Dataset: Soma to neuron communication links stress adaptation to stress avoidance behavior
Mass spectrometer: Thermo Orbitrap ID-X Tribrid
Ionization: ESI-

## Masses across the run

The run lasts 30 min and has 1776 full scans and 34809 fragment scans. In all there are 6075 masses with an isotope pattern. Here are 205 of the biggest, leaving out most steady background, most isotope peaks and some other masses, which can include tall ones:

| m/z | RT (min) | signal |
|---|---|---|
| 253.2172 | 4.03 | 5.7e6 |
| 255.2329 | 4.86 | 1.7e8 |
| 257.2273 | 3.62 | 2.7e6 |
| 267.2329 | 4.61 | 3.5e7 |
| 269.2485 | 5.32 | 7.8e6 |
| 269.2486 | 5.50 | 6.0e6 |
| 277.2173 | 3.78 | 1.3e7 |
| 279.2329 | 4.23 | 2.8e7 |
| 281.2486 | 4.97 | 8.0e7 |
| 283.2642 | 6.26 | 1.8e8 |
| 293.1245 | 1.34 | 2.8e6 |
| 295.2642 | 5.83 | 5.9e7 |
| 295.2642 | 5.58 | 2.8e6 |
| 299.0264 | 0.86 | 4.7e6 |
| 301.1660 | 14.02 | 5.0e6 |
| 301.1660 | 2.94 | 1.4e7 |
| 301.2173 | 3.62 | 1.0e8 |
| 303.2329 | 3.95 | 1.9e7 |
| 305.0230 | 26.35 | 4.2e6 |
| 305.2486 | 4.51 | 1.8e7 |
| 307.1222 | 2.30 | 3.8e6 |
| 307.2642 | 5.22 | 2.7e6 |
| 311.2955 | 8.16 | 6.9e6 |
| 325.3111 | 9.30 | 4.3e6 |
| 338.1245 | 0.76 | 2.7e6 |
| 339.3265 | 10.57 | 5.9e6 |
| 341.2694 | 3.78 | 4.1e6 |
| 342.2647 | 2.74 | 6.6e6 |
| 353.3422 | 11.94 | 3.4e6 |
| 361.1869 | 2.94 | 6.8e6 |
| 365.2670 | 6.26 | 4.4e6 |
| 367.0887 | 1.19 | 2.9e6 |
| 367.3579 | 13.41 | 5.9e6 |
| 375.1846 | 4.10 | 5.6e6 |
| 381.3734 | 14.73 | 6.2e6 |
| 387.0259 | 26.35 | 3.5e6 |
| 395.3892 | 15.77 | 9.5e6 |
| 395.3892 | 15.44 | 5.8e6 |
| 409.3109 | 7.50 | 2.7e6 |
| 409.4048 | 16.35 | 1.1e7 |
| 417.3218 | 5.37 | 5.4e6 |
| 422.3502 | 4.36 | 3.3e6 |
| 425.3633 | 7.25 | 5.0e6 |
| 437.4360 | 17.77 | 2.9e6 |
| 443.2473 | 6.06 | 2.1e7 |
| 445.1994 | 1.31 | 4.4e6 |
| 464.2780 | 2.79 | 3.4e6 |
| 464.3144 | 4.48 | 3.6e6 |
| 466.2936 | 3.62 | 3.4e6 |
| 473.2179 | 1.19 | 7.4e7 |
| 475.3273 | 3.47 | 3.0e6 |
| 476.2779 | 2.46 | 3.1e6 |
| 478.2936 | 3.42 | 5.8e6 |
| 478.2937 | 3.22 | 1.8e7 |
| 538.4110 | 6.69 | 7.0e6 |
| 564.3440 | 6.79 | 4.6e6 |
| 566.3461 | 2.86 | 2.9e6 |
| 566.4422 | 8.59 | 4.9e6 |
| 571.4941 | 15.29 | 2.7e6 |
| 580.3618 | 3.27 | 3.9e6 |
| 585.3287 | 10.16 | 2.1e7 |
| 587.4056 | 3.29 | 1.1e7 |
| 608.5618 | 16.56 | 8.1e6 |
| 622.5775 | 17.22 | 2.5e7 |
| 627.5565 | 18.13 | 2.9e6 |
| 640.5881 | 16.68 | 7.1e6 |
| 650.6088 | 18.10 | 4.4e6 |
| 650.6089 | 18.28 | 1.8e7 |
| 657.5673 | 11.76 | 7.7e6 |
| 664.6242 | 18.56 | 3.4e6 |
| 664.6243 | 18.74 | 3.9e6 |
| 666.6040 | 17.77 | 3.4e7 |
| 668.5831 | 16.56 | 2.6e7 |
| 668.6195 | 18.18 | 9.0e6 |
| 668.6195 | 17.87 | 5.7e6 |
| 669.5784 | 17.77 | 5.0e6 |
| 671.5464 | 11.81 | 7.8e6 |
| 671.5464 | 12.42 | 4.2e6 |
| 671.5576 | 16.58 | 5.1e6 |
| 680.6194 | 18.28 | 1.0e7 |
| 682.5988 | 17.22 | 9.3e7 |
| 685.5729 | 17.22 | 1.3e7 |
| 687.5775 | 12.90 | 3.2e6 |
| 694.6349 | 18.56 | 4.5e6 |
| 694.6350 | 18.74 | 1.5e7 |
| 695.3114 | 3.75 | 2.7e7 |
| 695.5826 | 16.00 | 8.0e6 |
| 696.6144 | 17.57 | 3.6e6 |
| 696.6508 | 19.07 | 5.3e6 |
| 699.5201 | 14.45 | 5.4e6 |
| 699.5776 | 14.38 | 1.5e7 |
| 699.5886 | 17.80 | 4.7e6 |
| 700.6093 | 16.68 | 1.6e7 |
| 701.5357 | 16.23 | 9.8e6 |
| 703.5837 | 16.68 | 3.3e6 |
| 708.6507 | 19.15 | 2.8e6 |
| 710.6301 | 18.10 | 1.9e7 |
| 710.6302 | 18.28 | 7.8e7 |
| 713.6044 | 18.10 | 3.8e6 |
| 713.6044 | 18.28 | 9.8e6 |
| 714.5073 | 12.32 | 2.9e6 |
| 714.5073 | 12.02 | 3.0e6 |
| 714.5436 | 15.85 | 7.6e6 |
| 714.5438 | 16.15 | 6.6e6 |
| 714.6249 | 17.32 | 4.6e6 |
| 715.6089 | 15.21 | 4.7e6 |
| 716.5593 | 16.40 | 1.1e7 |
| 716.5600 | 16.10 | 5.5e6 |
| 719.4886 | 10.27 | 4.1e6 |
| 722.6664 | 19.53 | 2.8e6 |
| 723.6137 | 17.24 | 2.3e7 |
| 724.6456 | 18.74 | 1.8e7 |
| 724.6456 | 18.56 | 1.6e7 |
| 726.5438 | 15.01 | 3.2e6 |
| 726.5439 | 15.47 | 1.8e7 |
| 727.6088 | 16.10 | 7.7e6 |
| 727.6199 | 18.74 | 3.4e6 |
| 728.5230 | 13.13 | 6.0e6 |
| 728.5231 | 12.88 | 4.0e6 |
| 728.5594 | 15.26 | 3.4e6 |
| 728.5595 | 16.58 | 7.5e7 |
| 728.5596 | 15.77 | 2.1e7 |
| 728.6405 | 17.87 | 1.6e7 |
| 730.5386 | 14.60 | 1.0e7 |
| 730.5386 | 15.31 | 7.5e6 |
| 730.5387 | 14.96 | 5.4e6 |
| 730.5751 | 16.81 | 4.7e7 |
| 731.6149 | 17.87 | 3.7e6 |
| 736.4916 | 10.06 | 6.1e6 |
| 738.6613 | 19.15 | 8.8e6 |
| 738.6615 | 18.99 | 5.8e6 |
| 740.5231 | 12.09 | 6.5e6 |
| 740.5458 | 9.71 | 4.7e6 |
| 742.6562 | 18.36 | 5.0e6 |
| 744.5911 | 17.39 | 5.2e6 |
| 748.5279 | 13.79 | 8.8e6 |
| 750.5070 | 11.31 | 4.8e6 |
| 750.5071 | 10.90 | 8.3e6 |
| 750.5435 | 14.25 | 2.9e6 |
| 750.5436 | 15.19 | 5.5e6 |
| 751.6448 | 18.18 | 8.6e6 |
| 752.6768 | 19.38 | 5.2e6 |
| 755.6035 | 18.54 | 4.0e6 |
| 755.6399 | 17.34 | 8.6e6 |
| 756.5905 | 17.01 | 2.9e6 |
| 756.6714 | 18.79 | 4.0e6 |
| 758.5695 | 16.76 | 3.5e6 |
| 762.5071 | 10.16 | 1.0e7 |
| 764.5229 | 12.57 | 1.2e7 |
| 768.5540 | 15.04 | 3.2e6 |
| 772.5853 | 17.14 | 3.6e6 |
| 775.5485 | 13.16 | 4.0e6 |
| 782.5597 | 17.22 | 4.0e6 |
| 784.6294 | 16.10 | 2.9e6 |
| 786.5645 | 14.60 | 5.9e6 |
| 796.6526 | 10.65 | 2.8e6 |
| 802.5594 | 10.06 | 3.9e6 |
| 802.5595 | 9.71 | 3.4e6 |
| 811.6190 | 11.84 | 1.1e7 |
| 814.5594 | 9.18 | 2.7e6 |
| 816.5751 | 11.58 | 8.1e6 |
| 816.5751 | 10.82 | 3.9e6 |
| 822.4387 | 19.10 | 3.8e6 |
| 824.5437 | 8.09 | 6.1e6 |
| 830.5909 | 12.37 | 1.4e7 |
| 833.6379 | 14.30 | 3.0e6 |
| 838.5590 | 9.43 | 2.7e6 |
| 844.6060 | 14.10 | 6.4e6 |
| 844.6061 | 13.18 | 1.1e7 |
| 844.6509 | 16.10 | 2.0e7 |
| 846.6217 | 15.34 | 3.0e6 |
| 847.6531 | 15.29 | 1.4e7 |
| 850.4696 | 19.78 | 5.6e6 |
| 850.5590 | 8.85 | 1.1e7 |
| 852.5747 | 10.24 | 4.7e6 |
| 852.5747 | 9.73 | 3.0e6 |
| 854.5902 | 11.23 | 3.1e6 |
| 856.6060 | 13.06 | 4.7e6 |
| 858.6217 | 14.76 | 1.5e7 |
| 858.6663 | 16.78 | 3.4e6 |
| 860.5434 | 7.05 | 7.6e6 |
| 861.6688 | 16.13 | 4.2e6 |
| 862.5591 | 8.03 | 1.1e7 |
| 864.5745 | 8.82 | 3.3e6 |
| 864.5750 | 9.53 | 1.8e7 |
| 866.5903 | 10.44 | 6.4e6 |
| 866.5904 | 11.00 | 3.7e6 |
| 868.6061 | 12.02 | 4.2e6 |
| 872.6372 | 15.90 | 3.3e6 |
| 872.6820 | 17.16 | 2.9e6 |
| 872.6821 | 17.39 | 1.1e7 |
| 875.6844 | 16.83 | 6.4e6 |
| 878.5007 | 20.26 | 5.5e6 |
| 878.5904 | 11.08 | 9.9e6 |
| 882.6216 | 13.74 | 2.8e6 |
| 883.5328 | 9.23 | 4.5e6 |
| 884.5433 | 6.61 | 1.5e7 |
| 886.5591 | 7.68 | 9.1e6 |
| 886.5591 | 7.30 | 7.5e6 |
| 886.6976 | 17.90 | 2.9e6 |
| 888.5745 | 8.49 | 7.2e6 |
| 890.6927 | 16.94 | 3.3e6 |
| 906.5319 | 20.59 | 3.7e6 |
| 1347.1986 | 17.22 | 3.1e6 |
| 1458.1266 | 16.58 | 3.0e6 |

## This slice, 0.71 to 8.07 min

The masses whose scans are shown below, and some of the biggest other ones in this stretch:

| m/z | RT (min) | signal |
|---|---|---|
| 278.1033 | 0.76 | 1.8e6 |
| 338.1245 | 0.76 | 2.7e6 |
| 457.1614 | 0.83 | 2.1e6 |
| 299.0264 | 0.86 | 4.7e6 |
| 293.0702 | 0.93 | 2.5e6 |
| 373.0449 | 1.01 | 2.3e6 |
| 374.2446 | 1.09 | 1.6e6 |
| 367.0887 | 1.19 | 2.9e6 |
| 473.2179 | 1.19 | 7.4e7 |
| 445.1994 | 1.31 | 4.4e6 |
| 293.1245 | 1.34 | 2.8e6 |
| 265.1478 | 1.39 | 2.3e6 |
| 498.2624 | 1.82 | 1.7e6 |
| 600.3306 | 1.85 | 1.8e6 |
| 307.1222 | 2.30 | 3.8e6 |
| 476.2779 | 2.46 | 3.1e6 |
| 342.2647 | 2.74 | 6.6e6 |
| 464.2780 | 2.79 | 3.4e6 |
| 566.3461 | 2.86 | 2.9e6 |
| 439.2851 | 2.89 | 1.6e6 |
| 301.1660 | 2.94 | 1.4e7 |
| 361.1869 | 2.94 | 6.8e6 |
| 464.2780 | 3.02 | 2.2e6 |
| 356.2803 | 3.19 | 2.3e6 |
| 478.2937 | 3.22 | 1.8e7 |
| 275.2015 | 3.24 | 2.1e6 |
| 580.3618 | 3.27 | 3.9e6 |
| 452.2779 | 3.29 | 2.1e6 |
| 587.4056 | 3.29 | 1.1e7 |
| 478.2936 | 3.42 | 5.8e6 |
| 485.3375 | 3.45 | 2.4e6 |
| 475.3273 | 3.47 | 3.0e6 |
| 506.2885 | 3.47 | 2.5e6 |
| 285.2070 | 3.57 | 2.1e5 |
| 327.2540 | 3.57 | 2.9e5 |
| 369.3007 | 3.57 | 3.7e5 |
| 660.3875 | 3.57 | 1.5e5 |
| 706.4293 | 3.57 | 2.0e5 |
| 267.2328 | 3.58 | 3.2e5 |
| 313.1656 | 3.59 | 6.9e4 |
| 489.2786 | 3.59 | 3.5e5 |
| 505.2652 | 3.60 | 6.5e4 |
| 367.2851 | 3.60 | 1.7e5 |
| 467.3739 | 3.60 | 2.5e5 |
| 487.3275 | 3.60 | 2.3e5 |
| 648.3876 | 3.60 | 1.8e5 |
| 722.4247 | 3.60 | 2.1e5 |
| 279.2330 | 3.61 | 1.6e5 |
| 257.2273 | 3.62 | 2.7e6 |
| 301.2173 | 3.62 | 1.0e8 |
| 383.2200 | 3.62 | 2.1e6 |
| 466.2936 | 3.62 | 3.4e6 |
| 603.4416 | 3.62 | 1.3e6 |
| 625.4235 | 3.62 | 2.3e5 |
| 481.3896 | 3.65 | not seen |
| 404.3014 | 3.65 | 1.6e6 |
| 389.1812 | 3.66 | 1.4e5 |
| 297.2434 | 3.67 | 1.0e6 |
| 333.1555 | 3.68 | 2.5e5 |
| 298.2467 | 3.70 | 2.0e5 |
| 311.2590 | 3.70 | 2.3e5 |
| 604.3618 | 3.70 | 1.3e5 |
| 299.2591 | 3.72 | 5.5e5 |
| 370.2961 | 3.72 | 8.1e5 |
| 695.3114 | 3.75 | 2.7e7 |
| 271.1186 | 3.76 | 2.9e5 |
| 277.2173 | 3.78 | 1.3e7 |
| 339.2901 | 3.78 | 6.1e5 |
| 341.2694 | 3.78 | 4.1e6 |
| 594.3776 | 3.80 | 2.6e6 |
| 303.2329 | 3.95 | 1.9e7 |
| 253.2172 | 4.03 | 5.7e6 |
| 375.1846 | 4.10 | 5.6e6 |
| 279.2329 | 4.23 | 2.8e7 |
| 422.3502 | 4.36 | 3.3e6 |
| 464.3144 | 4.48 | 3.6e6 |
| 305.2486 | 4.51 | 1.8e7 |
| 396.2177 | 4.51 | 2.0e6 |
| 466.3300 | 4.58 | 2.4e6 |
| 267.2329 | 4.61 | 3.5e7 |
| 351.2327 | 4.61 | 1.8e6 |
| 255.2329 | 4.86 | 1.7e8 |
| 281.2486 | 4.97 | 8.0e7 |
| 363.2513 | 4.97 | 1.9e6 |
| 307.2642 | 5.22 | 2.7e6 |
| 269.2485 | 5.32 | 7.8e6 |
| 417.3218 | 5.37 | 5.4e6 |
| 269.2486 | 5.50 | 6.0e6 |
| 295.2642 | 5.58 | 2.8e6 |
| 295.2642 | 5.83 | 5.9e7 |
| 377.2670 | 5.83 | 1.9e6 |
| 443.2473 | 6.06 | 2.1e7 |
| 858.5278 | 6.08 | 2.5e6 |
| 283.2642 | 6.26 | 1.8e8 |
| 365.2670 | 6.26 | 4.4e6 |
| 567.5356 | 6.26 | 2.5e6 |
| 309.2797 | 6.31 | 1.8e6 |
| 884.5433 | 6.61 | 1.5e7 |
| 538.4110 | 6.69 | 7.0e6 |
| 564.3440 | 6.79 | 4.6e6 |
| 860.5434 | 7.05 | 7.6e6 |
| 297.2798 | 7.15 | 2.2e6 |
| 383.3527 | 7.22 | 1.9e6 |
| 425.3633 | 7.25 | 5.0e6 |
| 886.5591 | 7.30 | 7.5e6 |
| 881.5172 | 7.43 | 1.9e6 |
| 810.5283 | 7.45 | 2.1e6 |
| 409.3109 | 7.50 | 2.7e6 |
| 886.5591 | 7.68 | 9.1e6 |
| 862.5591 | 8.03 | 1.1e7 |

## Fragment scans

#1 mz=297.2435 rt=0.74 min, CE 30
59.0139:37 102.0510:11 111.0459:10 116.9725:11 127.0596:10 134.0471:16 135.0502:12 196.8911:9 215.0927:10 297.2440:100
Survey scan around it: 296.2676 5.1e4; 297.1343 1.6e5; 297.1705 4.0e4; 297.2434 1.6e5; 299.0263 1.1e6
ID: Best ion formula, uncertain: C18H33O3-. The spectrum may be mixed.

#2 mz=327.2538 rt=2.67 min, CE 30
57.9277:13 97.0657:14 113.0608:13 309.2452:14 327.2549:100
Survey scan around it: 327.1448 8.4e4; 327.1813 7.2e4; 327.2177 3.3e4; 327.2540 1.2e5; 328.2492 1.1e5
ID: Composition C19H35O4-; not identified further.
Peak formulas, by exact mass:
  327.2549 precursor
  113.0608 C6H9O2-
  97.0657 C6H9O-

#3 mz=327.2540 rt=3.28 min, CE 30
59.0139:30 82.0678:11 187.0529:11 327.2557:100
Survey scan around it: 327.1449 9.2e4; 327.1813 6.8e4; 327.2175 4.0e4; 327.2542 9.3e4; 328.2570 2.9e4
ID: Best ion formula, uncertain: C19H35O4-. The spectrum may be mixed.
Peak formulas, by exact mass:
  327.2557 precursor
  59.0139 C2H3O2-

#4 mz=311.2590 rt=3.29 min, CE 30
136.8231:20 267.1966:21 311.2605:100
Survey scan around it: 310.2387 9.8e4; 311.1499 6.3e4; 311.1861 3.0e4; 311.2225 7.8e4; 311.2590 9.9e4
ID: Best ion formula, uncertain: C19H35O3-. A better scan would help confirm this. The spectrum may be mixed.
Peak formulas, by exact mass:
  311.2605 precursor
  267.1966 C16H27O3- loss of C3H8

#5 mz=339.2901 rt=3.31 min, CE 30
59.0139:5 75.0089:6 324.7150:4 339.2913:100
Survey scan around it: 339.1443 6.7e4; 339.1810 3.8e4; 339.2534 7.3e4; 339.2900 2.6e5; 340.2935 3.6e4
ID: Best ion formula, uncertain: C21H39O3-. A better scan would help confirm this.
Peak formulas, by exact mass:
  339.2913 precursor
  75.0089 C2H3O3-
  59.0139 C2H3O2-

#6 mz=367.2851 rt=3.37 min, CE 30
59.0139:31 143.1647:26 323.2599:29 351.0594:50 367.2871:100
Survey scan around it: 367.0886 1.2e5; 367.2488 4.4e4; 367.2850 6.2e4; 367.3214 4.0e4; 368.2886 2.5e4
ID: Best ion formula, uncertain: C22H39O4-. The spectrum may be mixed.

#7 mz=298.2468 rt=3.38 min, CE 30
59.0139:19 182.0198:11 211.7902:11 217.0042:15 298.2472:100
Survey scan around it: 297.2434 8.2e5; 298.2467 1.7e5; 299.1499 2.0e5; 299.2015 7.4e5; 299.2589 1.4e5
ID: Best ion formula, uncertain: C18H33O3-. The selected precursor is its M+1 isotope peak.

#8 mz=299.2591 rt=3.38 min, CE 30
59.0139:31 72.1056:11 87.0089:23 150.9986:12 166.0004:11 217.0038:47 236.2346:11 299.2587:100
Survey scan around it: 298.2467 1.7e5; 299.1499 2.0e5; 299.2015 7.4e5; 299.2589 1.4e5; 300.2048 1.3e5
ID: Best ion formula, uncertain: C18H35O3-. Another ion of the same compound would help confirm this. The spectrum may be mixed.

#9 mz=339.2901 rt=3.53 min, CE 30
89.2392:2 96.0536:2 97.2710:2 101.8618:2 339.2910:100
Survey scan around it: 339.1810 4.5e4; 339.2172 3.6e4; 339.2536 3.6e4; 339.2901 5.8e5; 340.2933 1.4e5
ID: Composition C21H39O3-; not identified further. A better scan would help confirm this.

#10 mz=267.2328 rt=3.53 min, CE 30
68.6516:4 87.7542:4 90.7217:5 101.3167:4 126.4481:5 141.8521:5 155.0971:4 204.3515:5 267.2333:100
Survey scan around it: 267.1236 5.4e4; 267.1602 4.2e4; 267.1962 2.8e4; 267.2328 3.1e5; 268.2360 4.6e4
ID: Best ion formula, uncertain: C17H31O2-. A better scan would help confirm this.

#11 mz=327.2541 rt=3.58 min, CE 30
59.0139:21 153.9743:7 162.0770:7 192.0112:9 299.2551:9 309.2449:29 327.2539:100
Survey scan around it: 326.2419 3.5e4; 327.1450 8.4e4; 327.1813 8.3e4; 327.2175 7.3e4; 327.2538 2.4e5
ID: Best ion formula, uncertain: C19H35O4-.

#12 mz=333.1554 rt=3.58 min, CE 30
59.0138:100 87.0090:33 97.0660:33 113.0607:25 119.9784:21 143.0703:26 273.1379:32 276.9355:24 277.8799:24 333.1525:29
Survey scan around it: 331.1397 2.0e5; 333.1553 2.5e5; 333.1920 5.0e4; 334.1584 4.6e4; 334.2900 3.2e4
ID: Best ion formula, uncertain: C15H25O8-.
Peak formulas, by exact mass:
  333.1525 precursor
  113.0607 C6H9O2-
  97.0660 C6H9O-
  87.0090 C3H3O3-
  59.0138 C2H3O2-

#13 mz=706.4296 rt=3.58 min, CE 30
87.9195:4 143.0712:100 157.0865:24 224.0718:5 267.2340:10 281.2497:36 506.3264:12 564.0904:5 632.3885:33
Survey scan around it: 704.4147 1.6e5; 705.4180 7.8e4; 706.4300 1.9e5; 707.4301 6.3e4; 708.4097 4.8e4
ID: Best ion formula, uncertain: C35H65NO11P-.
Peak formulas, by exact mass:
  506.3264 C25H49NO7P-
  224.0718 C14H10NO2-
  157.0865 C8H13O3-
  143.0712 C7H11O3-

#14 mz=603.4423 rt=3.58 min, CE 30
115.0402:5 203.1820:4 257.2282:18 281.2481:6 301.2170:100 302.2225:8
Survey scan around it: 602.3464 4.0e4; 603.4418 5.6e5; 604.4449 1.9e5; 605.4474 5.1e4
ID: Composition C40H59O4-; not identified further.
Peak formulas, by exact mass:
  301.2170 C20H29O2-
  281.2481 C18H33O2-
  257.2282 C19H29-
  115.0402 C5H7O3-

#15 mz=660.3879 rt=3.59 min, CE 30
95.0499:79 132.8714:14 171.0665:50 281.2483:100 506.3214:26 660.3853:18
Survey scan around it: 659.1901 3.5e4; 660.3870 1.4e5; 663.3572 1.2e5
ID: Best ion formula, uncertain: C33H59NO10P-.
Peak formulas, by exact mass:
  660.3853 precursor
  281.2483 C18H33O2-
  171.0665 C8H11O4-
  95.0499 C6H7O-

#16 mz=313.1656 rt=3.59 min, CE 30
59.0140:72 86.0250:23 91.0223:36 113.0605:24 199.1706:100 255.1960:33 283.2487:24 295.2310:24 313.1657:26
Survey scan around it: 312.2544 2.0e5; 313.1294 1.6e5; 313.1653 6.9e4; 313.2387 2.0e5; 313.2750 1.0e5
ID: Best ion formula, uncertain: C16H25O6-. A better scan would help confirm this. The spectrum may be mixed.
Peak formulas, by exact mass:
  313.1657 precursor
  199.1706 C12H23O2-
  113.0605 C6H9O2-
  59.0140 C2H3O2-

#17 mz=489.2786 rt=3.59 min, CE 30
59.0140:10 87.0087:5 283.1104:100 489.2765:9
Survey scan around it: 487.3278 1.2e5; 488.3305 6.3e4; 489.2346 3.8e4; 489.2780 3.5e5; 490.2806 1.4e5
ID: Likely formula C28H43O5P ([M-H]-, ion C28H42O5P-). A better scan would help confirm this.
Peak formulas, by exact mass:
  489.2765 precursor
  283.1104 C14H20O4P-
  59.0140 C2H3O2-

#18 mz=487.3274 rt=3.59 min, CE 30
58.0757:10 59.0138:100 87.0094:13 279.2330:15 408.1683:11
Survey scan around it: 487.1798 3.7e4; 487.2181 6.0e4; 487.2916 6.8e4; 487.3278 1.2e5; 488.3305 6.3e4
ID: Composition C26H47O8-; not identified further.
Peak formulas, by exact mass:
  279.2330 C18H31O2-
  87.0094 C3H3O3-
  59.0138 C2H3O2-

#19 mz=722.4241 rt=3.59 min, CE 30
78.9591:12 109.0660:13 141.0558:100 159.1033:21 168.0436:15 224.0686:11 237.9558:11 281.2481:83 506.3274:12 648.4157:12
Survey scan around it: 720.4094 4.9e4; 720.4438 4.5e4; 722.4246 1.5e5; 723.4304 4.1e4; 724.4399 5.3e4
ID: Best ion formula, uncertain: C35H65NO12P-. Another ion of the same compound would help confirm this.
Peak formulas, by exact mass:
  281.2481 C18H33O2-
  224.0686 C7H15NO5P-
  168.0436 C4H11NO4P-
  159.1033 C8H15O3-
  141.0558 C7H9O3-
  109.0660 C7H9O-
  78.9591 O3P-

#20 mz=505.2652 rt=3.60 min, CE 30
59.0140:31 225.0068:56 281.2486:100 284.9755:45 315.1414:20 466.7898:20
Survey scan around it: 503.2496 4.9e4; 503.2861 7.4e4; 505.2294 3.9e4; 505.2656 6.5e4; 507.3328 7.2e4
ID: Best ion formula, uncertain: C24H41O11-. Another ion of the same compound would help confirm this. Some main peaks are unassigned, so the spectrum may be mixed.

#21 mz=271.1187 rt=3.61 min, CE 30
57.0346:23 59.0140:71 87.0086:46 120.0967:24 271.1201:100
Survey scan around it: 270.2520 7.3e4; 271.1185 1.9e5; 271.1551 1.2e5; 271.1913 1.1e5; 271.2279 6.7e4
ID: Composition C13H19O6-; not identified further.
Peak formulas, by exact mass:
  271.1201 precursor
  87.0086 C3H3O3-
  59.0140 C2H3O2-
  57.0346 C3H5O-

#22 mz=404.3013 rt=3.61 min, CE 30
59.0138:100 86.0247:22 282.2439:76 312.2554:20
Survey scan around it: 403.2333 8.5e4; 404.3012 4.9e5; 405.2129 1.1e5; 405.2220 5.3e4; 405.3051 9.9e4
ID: Composition C21H42NO6-; not identified further. Another ion of the same compound would help confirm this.
Peak formulas, by exact mass:
  312.2554 C18H34NO3- loss of C3H8O3
  282.2439 C17H32NO2-
  86.0247 C3H4NO2-
  59.0138 C2H3O2-

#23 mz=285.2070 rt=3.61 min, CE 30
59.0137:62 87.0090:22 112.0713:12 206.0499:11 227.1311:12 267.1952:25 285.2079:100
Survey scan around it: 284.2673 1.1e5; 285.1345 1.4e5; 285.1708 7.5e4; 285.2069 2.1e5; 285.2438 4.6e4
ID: Likely formula C16H30O4 ([M-H]-, ion C16H29O4-). A better scan would help confirm this. The spectrum may be mixed.
Peak formulas, by exact mass:
  285.2079 precursor
  87.0090 C3H3O3-
  59.0137 C2H3O2-

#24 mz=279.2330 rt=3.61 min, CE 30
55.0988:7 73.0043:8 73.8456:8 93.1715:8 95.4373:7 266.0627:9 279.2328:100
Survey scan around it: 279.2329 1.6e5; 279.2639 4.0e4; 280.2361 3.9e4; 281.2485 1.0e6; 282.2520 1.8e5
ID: Composition C18H31O2-; not identified further. A better scan would help confirm this.

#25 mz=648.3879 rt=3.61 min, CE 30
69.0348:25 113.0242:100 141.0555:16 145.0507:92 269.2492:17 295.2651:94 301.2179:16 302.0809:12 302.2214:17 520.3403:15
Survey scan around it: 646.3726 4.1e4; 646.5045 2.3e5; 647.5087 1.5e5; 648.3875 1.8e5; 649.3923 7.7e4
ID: A weak lead: PC 24:2;O2, C32H60NO10P, [M-H]-.
Peak formulas, by exact mass:
  520.3403 C26H51NO7P-
  302.0809 C12H17NO6P-
  301.2179 C20H29O2-
  295.2651 C19H35O2-
  269.2492 C17H33O2-
  145.0507 C6H9O4-
  141.0555 C7H9O3-
  113.0242 C5H5O3-
  69.0348 C4H5O-

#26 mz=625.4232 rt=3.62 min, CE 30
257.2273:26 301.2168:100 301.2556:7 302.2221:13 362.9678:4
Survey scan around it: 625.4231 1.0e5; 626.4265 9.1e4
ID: Composition C40H58NaO4-; not identified further. Another ion of the same compound would help confirm this.
Peak formulas, by exact mass:
  301.2168 C20H29O2-
  257.2273 C19H29-

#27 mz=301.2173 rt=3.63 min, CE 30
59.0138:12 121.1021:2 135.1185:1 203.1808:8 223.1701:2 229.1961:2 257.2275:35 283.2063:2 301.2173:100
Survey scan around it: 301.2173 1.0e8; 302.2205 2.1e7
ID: C20H30O2, [M-H]-: FA 20:5 or an isomer (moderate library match). The chain is known only by its carbons and double bonds. Class: fatty acid.
Peak formulas, by exact mass:
  301.2173 precursor
  257.2275 C19H29- loss of CO2
  203.1808 C15H23- loss of C5H6O2
  135.1185 C10H15-
  59.0138 C2H3O2-

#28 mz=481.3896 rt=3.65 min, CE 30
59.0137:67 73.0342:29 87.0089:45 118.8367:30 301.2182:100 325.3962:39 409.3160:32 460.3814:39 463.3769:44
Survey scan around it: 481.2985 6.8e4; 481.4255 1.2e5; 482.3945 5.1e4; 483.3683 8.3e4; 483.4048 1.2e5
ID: Best ion formula, uncertain: C29H53O5-.

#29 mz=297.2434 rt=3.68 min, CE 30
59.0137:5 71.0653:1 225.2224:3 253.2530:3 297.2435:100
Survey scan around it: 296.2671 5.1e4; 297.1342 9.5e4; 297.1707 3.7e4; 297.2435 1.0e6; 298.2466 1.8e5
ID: Composition C18H33O3-; not identified further.
Peak formulas, by exact mass:
  297.2435 precursor
  253.2530 C17H33O- loss of CO2
  225.2224 C15H29O- loss of C3H4O2
  59.0137 C2H3O2-
Ranked candidates for C18H34O3 [M-H]-:
  3-pentadecyloxirane-2-carboxylic acid, CCCCCCCCCCCCCCCC1OC1C(=O)O 0.26
  other 0.74

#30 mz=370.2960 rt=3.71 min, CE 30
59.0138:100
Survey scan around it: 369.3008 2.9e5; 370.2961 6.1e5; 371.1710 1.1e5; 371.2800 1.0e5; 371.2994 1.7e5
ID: Composition C21H40NO4-; not identified further.
Peak formulas, by exact mass:
  59.0138 C2H3O2-

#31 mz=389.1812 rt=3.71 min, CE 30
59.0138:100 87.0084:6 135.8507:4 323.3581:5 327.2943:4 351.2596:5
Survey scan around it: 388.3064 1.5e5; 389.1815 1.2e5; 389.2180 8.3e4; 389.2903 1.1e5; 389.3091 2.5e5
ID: Composition C18H29O9-; not identified further.
Peak formulas, by exact mass:
  87.0084 C3H3O3-
  59.0138 C2H3O2-

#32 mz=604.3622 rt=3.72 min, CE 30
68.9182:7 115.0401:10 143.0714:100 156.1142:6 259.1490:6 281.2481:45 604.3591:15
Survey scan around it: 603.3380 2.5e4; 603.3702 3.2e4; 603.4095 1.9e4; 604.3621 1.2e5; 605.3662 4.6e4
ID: No confident match or formula.

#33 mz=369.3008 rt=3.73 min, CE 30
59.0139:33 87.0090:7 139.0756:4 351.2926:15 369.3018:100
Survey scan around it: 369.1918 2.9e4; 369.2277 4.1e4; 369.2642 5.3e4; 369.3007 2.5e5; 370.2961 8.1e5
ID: Likely formula C22H42O4 ([M-H]-, ion C22H41O4-).
Peak formulas, by exact mass:
  369.3018 precursor
  139.0756 C8H11O2-
  87.0090 C3H3O3-
  59.0139 C2H3O2-

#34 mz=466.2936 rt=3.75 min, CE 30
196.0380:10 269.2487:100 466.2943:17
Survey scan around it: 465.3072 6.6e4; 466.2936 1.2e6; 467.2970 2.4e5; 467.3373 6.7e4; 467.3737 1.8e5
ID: LPE 17:0, C22H46NO7P, [M-H]-; lysophosphatidylethanolamine by its class-specific fragments. The spectrum gives chain length, not branching or attachment site.
Peak formulas, by exact mass:
  466.2943 precursor
  269.2487 C17H33O2-
  196.0380 C5H11NO5P-

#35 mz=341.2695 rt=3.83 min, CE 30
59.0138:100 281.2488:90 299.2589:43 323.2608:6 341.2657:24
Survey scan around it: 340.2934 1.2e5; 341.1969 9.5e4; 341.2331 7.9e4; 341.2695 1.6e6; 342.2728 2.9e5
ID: Composition C20H37O4-; not identified further.
Peak formulas, by exact mass:
  341.2657 precursor
  299.2589 C18H35O3- loss of C2H2O
  281.2488 C18H33O2- loss of C2H4O2
  59.0138 C2H3O2-

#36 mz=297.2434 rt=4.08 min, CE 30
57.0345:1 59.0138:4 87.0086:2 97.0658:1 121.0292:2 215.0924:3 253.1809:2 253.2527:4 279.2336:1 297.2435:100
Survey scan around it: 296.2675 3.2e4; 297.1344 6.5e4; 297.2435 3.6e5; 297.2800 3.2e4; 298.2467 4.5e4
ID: Likely formula C18H34O3 ([M-H]-, ion C18H33O3-).
Peak formulas, by exact mass:
  297.2435 precursor
  279.2336 C18H31O2- loss of H2O
  253.2527 C17H33O- loss of CO2
  253.1809 C15H25O3- loss of C3H8
  97.0658 C6H9O-
  87.0086 C3H3O3-
  59.0138 C2H3O2-
  57.0345 C3H5O-

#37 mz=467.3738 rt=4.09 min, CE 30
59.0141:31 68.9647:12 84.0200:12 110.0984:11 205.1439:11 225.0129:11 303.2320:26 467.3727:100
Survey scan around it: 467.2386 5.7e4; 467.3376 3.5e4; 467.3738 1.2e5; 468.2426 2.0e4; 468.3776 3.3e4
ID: Best ion formula, uncertain: C28H51O5-. A better scan would help confirm this.

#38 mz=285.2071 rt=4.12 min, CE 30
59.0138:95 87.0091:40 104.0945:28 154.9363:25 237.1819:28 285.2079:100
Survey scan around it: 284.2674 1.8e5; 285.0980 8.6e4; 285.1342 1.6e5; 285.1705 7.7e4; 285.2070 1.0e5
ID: Composition C16H29O4-; not identified further.
Peak formulas, by exact mass:
  285.2079 precursor
  87.0091 C3H3O3-
  59.0138 C2H3O2-

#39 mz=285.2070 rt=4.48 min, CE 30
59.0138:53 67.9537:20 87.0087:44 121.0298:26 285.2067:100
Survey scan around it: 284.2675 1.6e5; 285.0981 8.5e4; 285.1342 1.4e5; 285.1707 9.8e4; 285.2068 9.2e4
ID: Composition C16H29O4-; not identified further.
Peak formulas, by exact mass:
  285.2067 precursor
  121.0298 C7H5O2-
  87.0087 C3H3O3-
  59.0138 C2H3O2-

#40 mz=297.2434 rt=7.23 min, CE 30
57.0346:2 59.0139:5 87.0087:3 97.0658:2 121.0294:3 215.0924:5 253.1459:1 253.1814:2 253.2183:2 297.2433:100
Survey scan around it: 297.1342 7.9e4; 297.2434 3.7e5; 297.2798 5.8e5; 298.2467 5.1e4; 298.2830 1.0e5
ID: Likely formula C18H34O3 ([M-H]-, ion C18H33O3-). The spectrum may be mixed.
Peak formulas, by exact mass:
  297.2433 precursor
  253.1814 C15H25O3- loss of C3H8
  97.0658 C6H9O-
  87.0087 C3H3O3-
  59.0139 C2H3O2-
  57.0346 C3H5O-

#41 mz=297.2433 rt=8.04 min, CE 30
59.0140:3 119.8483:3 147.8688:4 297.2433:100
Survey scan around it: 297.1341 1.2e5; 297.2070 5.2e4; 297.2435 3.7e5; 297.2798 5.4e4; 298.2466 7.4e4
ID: Best ion formula, uncertain: C18H33O3-.

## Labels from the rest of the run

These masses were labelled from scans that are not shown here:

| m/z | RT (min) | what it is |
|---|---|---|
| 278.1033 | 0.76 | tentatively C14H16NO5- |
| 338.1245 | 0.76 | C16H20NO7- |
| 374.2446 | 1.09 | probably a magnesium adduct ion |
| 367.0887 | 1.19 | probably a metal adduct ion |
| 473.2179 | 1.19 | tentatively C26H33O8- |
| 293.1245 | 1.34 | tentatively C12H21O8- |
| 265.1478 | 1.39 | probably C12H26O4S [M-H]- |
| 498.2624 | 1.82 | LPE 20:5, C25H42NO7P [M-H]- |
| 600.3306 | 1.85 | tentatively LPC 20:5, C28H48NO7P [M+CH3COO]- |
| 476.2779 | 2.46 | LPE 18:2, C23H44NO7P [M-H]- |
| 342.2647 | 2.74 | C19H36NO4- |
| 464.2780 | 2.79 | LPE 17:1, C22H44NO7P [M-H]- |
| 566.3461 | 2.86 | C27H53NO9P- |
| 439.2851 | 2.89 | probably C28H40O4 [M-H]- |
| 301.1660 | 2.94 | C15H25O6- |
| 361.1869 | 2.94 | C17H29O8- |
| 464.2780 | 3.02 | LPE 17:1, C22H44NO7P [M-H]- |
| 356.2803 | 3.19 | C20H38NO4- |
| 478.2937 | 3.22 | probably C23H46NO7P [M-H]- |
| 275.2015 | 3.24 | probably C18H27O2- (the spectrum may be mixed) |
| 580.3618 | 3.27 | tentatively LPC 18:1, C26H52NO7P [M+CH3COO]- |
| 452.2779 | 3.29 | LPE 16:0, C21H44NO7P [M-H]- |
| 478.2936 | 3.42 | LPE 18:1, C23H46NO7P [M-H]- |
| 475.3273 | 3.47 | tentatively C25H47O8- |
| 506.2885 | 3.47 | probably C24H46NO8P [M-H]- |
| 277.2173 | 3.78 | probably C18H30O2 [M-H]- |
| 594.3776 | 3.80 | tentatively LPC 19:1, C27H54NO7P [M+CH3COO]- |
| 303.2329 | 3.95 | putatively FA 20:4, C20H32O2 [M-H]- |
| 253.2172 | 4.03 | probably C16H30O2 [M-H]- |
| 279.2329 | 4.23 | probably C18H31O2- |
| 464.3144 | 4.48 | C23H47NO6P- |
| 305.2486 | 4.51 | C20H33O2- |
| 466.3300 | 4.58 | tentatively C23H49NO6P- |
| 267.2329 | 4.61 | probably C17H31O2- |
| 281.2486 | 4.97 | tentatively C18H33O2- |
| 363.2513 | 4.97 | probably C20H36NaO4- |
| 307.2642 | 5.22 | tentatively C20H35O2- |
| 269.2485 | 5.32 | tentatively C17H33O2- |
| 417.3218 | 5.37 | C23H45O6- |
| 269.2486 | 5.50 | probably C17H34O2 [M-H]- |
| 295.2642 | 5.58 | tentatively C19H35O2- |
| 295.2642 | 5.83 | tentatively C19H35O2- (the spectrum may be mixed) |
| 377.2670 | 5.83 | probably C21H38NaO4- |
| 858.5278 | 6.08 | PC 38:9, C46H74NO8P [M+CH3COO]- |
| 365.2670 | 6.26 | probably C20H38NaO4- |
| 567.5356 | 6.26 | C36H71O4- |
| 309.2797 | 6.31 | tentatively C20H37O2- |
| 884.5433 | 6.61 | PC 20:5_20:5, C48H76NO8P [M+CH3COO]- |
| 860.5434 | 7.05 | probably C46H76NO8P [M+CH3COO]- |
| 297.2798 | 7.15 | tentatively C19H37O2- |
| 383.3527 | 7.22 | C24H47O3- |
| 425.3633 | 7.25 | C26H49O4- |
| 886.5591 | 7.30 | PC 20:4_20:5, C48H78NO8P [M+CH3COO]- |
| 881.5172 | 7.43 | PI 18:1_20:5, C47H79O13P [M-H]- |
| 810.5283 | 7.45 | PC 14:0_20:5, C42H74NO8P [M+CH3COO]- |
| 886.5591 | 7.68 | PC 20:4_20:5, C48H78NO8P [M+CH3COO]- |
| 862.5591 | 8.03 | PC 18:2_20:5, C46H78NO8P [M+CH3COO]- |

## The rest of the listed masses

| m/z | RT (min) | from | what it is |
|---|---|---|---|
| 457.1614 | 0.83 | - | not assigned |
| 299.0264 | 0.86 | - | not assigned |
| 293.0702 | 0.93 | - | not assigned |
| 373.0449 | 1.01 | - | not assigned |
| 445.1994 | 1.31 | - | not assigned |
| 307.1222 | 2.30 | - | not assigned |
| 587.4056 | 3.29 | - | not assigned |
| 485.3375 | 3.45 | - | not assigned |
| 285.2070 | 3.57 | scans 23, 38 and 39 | probably C16H30O4 [M-H]- (the spectrum may be mixed) |
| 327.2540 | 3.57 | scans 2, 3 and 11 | C19H35O4- |
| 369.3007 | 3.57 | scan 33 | probably C22H42O4 [M-H]- |
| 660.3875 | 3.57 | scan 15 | tentatively C33H59NO10P- |
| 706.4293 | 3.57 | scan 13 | tentatively C35H65NO11P- |
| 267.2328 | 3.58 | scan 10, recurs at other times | tentatively C17H31O2- (perhaps background, or a peak's tail) |
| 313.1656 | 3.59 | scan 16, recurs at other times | tentatively C16H25O6- (the spectrum may be mixed) (perhaps background, or a peak's tail) |
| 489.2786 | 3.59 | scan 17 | probably C28H43O5P [M-H]- |
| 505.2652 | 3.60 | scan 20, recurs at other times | tentatively C24H41O11- (the spectrum may be mixed) (perhaps background, or a peak's tail) |
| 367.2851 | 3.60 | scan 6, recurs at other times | tentatively C22H39O4- (the spectrum may be mixed) (perhaps background, or a peak's tail) |
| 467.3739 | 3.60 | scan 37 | tentatively C28H51O5- |
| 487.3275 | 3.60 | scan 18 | C26H47O8- |
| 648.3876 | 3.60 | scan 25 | tentatively PC 24:2;O2, C32H60NO10P [M-H]- |
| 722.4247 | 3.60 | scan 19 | tentatively C35H65NO12P- |
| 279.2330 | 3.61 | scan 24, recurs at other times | probably C18H31O2- (perhaps background, or a peak's tail) |
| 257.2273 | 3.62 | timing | probably an in-source fragment of the molecule that gives 301.2173 (tentatively FA 20:5 or an isomer) |
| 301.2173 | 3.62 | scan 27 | tentatively FA 20:5 or an isomer, C20H30O2 [M-H]- |
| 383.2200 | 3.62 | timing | probably [M-H+CH3COONa]- of the molecule that gives 301.2173 (tentatively FA 20:5 or an isomer) |
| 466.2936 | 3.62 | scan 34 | LPE 17:0, C22H46NO7P [M-H]- |
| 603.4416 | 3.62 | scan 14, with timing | probably [2M-H]- of the molecule that gives 301.2173 (tentatively FA 20:5 or an isomer) |
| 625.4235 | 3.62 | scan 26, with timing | probably [2M+Na-2H]- of the molecule that gives 301.2173 (tentatively FA 20:5 or an isomer) |
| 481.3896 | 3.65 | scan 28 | tentatively C29H53O5- (not in the survey scan, so doubtful) |
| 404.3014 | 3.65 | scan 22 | probably C21H42NO6- |
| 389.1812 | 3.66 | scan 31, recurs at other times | C18H29O9- (perhaps background, or a peak's tail) |
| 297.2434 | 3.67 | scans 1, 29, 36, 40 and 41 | probably C18H34O3 [M-H]- |
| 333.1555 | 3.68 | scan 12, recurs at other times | tentatively C15H25O8- (perhaps background, or a peak's tail) |
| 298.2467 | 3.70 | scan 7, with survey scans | probably an isotope peak of 297.2434 |
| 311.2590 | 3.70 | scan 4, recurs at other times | tentatively C19H35O3- (the spectrum may be mixed) (perhaps background, or a peak's tail) |
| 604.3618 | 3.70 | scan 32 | not assigned |
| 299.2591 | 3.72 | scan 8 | tentatively C18H35O3- (the spectrum may be mixed) |
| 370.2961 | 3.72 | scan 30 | C21H40NO4- |
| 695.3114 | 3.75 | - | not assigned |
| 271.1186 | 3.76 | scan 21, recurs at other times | C13H19O6- (perhaps background, or a peak's tail) |
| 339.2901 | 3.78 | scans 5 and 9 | tentatively C21H39O3- |
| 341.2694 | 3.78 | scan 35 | C20H37O4- |
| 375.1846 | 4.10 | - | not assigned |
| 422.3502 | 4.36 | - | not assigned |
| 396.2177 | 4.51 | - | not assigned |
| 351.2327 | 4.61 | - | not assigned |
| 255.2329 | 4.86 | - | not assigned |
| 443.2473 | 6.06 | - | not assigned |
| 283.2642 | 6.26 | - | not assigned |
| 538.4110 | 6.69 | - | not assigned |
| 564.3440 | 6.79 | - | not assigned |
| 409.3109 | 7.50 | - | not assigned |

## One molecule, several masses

- At 3.62 min, 5 masses probably come from one molecule, tentatively FA 20:5 or an isomer (C20H30O2): 301.2173 [M-H]-, 383.2200 [M-H+CH3COONa]-, 603.4416 [2M-H]-, 625.4235 [2M+Na-2H]- and 257.2273 fragment.